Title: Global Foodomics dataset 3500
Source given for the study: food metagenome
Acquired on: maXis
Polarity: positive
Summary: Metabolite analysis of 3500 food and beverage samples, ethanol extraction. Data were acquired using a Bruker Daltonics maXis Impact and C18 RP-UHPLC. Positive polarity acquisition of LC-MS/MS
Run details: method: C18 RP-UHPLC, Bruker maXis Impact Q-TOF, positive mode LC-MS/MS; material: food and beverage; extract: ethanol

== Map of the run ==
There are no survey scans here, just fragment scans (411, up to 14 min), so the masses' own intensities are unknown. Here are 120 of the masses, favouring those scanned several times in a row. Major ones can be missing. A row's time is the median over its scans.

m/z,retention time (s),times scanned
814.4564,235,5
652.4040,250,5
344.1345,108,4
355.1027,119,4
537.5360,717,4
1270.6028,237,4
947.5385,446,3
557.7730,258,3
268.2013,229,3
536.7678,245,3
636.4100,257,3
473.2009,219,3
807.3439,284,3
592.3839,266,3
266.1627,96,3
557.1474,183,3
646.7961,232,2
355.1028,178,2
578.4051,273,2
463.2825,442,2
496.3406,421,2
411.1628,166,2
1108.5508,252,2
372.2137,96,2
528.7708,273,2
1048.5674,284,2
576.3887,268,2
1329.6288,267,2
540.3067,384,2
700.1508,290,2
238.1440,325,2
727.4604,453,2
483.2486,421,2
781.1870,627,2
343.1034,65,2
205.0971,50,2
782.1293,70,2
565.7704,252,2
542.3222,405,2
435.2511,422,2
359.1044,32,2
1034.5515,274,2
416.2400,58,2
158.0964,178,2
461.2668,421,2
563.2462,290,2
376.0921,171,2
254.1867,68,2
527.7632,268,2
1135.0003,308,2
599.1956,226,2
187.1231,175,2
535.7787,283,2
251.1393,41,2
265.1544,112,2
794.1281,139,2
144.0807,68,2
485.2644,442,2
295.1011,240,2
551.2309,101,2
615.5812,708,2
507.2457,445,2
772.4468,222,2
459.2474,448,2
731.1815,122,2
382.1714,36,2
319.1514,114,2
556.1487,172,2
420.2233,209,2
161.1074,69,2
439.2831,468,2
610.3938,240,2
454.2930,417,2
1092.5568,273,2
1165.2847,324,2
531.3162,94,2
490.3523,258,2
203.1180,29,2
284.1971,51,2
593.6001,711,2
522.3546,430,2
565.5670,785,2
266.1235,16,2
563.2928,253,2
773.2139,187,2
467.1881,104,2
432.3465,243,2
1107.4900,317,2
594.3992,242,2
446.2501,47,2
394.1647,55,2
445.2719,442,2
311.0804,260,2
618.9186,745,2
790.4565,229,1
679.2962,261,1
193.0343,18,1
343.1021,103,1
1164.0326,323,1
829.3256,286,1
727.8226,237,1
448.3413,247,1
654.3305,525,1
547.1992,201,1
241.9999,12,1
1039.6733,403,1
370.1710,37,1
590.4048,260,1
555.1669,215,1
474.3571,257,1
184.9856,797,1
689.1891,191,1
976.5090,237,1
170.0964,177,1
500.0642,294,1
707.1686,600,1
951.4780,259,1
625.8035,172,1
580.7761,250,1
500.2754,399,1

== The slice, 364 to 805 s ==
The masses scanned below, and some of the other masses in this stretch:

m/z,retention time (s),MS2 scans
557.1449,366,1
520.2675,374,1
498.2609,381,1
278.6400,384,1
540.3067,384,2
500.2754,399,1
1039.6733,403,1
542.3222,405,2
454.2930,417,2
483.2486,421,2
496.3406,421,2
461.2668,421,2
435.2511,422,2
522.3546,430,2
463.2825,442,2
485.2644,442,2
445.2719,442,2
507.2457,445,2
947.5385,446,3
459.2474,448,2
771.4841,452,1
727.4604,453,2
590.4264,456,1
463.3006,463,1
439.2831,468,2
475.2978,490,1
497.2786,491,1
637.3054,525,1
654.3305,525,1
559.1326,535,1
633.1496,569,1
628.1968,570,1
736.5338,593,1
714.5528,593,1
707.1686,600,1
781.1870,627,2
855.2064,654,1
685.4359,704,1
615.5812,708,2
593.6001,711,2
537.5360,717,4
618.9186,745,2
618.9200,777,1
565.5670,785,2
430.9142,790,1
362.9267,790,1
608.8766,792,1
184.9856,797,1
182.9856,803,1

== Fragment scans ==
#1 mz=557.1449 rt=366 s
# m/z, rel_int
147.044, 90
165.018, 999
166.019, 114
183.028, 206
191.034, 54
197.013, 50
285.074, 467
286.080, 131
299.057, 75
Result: The ion is C31H25O10+. (p = 0.95).
Peak assignments:
  147.044 C9H7O2+
  165.018 C8H5O4+
  183.028 C8H7O5+
  191.034 C10H7O4+
  285.074 C16H13O5+

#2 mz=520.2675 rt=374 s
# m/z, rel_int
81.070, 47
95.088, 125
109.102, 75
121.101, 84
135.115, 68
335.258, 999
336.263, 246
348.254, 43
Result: The ion is C24H43NO9P+. (p = 0.99). Class: Glycerophospholipids.
Peak assignments:
  81.070 C6H9+
  109.102 C8H13+
  121.101 C9H13+
  335.258 C21H35O3+
  348.254 C21H34NO3+

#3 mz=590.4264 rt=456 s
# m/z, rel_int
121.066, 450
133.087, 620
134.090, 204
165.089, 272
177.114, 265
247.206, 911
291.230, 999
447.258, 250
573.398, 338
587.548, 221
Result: The ion is C31H60NO9+. A better scan would help confirm this.

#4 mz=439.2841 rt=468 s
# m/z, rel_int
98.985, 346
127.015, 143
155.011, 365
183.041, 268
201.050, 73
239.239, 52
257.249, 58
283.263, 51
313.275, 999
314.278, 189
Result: Tentatively CCCCCCCCCCCCCCCC(=O)OCC(O)COP(=O)(O)OCC or a related isomer (C21H43O7P, [M+H]+). (p = 0.69). Class: Glycerophospholipids.
Peak assignments:
  127.015 C2H8O4P+
  155.011 C3H8O5P+
  183.041 C5H12O5P+
  283.263 C18H35O2+
  313.275 C19H37O3+

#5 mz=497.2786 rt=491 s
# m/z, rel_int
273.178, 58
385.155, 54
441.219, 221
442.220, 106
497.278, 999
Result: The ion is C28H43NaO4P+. Another ion of the same compound would help confirm this.

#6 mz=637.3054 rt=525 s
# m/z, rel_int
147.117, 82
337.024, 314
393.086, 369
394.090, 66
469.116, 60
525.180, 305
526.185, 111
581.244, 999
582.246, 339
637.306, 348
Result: Tentative composition C33H51O8P2+. (p = 0.58).
Peak assignments:
  147.117 C11H15+
  337.024 C11H15O8P2+
  393.086 C15H23O8P2+
  469.116 C21H27O8P2+
  525.180 C25H35O8P2+
  581.244 C29H43O8P2+ (C4H8 lost)
  637.306 C33H51O8P2+ precursor
Chance of each structure for C33H50O8P2 [M+H]+:
  47% CC(C)(C)c1ccc(OP2(=O)OCC3(CO2)COP(=O)(Oc2ccc(C(C)(C)C)cc2C(C)(C)C)OC3)c(C(C)(C)C)c1
  53% none of these

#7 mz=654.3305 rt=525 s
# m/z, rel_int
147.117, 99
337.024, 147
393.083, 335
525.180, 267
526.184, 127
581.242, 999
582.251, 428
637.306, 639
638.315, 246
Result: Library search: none. Ranked ion formulas (unconfirmed): C40H45N3NaO4+ 0.10. Fragments with one fitting formula: 147.117 C11H15+.

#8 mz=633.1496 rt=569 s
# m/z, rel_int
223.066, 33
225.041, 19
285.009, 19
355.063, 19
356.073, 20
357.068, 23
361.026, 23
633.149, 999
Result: Likely siloxane background ion. (p = 0.95)

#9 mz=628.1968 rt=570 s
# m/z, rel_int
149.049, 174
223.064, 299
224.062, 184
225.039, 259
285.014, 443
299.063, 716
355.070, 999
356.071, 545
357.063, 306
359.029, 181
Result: Likely siloxane background ion. (p = 0.95)

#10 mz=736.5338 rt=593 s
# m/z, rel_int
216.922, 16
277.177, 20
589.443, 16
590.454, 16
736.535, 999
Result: Tentative composition C40H75NNaO9+. A better scan would help confirm this. (p = 0.73).
Peak assignments:
  277.177 C15H26NaO3+
  589.443 C34H62NaO6+
  736.535 C40H75NNaO9+ precursor

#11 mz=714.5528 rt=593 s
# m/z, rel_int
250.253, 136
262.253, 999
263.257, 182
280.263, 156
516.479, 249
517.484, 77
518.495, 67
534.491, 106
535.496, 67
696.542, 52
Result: A weak lead: HexCer 34:2;O3, C40H75NO9, [M+H]+. (p = 0.52).
Peak assignments:
  250.253 C17H32N+
  262.253 C18H32N+
  280.263 C18H34NO+
  516.479 C34H62NO2+
  518.495 C34H64NO2+
  696.542 C40H74NO8+ (H2O lost)

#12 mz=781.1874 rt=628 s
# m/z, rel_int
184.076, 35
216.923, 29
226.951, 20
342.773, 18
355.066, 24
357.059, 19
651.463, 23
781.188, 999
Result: Likely siloxane background ion. A better scan would help confirm this. (p = 0.93)

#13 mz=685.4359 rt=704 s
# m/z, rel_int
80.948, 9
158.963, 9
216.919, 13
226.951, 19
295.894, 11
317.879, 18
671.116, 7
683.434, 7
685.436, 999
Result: The ion is C42H63NaO4P+. Another ion of the same compound would help confirm this.

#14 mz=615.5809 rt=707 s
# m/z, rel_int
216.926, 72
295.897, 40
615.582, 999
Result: Tentative composition C38H76N2NaO2+. A better scan would help confirm this.

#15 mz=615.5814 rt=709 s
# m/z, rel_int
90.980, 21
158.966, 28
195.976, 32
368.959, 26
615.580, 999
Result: Likely inorganic or metal-containing ion. (p = 0.65)

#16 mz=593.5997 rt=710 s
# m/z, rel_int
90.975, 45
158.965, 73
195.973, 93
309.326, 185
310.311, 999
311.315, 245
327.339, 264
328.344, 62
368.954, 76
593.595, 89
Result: Tentatively CCCCCCCCCCCCCCCCCC(=O)NCCNC(=O)CCCCCCCCCCCCCCCCC or a related isomer (C38H76N2O2, [M+H]+). A better scan would help confirm this. (p = 0.63).
Peak assignments:
  309.326 C20H41N2+
  310.311 C20H40NO+
  593.595 C38H77N2O2+ precursor

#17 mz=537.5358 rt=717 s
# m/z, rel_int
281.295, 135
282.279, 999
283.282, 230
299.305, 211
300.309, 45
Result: Tentatively N-[2-(hexadecanoylamino)ethyl]hexadecanamide, CCCCCCCCCCCCCCCC(=O)NCCNC(=O)CCCCCCCCCCCCCCC or a related isomer (C34H68N2O2, [M+H]+). (p = 0.68). Class: Fatty Acyls.
Peak assignments:
  281.295 C18H37N2+
  282.279 C18H36NO+
  299.305 C18H39N2O+

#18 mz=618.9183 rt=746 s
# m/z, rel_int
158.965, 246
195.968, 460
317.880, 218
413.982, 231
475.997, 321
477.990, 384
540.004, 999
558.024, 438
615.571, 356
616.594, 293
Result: Likely inorganic or metal-containing ion. A better scan would help confirm this. (p = 0.78)

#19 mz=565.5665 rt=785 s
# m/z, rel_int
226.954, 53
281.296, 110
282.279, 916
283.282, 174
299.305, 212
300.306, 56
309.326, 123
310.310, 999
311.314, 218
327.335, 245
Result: Tentatively N-[2-(hexadecanoylamino)ethyl]octadecanamide, CCCCCCCCCCCCCCCCCC(=O)NCCNC(=O)CCCCCCCCCCCCCCC or a related isomer (C36H72N2O2, [M+H]+). (p = 0.55). Class: Fatty Acyls.
Peak assignments:
  281.296 C18H37N2+
  282.279 C18H36NO+
  299.305 C18H39N2O+
  309.326 C20H41N2+
  310.310 C20H40NO+
  327.335 C20H43N2O+

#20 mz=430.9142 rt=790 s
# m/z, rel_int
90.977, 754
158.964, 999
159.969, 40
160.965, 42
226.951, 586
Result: Likely salt cluster ion. (p = 0.84)

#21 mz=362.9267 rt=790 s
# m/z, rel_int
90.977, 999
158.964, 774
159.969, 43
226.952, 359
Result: Likely salt cluster ion. (p = 0.94)

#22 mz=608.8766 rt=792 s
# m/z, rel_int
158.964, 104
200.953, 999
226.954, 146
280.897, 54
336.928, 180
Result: Likely inorganic or metal-containing ion. (p = 0.80)

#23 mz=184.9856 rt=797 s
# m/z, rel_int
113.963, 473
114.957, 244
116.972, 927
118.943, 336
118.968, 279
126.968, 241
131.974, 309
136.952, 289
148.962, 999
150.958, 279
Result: Likely inorganic or metal-containing ion. (p = 0.80)

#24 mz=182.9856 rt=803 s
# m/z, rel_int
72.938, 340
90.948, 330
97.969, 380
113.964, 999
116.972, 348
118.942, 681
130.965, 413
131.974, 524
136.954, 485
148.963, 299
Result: Likely inorganic or metal-containing ion. (p = 0.80)

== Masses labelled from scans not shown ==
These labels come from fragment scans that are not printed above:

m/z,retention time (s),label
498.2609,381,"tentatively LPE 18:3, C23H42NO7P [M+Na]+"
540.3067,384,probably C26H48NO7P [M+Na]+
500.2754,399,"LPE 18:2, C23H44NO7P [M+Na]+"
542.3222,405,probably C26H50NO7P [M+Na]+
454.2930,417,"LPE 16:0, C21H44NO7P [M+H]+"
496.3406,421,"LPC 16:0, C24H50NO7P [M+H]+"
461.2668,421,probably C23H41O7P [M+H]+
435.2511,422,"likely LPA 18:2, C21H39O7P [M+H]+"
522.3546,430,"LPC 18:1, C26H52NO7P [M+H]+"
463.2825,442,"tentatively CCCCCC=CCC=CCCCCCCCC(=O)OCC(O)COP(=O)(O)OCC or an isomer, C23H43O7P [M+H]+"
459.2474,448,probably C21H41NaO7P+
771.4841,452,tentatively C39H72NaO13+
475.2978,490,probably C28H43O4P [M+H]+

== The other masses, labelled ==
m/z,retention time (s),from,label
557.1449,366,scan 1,C31H25O10+
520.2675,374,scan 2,C24H43NO9P+
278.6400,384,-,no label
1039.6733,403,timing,probably [2M+H]+ of the molecule that gives 542.3222 (C26H50NO7P)
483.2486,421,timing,probably [M+Na]+ of the molecule that gives 461.2668 (C23H41O7P)
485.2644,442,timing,probably [M+Na]+ of the molecule that gives 463.2825 (tentatively CCCCCC=CCC=CCCCCCCCC(=O)OCC(O)COP(=O)(O)OCC or an isomer)
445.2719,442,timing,probably [M+H-H2O]+ of the molecule that gives 463.2825 (tentatively CCCCCC=CCC=CCCCCCCCC(=O)OCC(O)COP(=O)(O)OCC or an isomer)
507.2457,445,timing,probably [M+2Na-H]+ of the molecule that gives 463.2825 (tentatively CCCCCC=CCC=CCCCCCCCC(=O)OCC(O)COP(=O)(O)OCC or an isomer)
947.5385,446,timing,probably [2M+Na]+ of the molecule that gives 463.2825 (tentatively CCCCCC=CCC=CCCCCCCCC(=O)OCC(O)COP(=O)(O)OCC or an isomer)
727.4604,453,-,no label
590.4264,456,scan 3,probably C31H60NO9+
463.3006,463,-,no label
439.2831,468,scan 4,"tentatively CCCCCCCCCCCCCCCC(=O)OCC(O)COP(=O)(O)OCC or an isomer, C21H43O7P [M+H]+"
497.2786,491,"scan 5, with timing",probably [M+Na]+ of the molecule that gives 475.2978 (C28H43O4P)
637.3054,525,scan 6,tentatively C33H51O8P2+
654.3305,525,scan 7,no label
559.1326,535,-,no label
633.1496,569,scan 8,probably a siloxane background ion
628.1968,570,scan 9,probably a siloxane background ion
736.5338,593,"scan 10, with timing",probably [M+Na]+ of the molecule that gives 714.5528 (tentatively HexCer 34:2;O3)
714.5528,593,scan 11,"tentatively HexCer 34:2;O3, C40H75NO9 [M+H]+"
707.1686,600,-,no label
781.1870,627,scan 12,probably a siloxane background ion
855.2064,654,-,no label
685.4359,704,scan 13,probably C42H63NaO4P+
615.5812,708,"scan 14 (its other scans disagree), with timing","probably [M+Na]+ of the molecule that gives 593.6001 (C38H76N2O2), usually a lab contaminant"
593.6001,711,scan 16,"tentatively CCCCCCCCCCCCCCCCCC(=O)NCCNC(=O)CCCCCCCCCCCCCCCCC or an isomer, C38H76N2O2 [M+H]+, usually a lab contaminant"
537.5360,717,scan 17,"tentatively N-[2-(hexadecanoylamino)ethyl]hexadecanamide or an isomer, C34H68N2O2 [M+H]+, usually a lab contaminant"
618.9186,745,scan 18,probably an inorganic or metal-containing ion
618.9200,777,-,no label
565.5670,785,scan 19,"tentatively N-[2-(hexadecanoylamino)ethyl]octadecanamide or an isomer, C36H72N2O2 [M+H]+, usually a lab contaminant"
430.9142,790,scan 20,probably a salt cluster ion
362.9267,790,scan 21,probably a salt cluster ion
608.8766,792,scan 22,probably an inorganic or metal-containing ion
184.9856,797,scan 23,probably an inorganic or metal-containing ion
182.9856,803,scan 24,probably an inorganic or metal-containing ion

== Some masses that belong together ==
- At 405 s, 2 masses probably come from one molecule, C26H50NO7P: 542.3222 [M+Na]+ and 1039.6733 [2M+H]+.
- At 421 s, 2 masses probably come from one molecule, C23H41O7P: 461.2668 [M+H]+ and 483.2486 [M+Na]+.
- At 442 s, 5 masses probably come from one molecule, tentatively CCCCCC=CCC=CCCCCCCCC(=O)OCC(O)COP(=O)(O)OCC or an isomer (C23H43O7P): 463.2825 [M+H]+, 485.2644 [M+Na]+, 445.2719 [M+H-H2O]+, 507.2457 [M+2Na-H]+ and 947.5385 [2M+Na]+.
- At 490 s, 2 masses probably come from one molecule, C28H43O4P: 475.2978 [M+H]+ and 497.2786 [M+Na]+.
- At 593 s, 2 masses probably come from one molecule, tentatively HexCer 34:2;O3 (C40H75NO9): 714.5528 [M+H]+ and 736.5338 [M+Na]+.
- At 711 s, 2 masses probably come from one molecule, tentatively CCCCCCCCCCCCCCCCCC(=O)NCCNC(=O)CCCCCCCCCCCCCCCCC or an isomer (C38H76N2O2), usually a lab contaminant: 593.6001 [M+H]+ and 615.5812 [M+Na]+.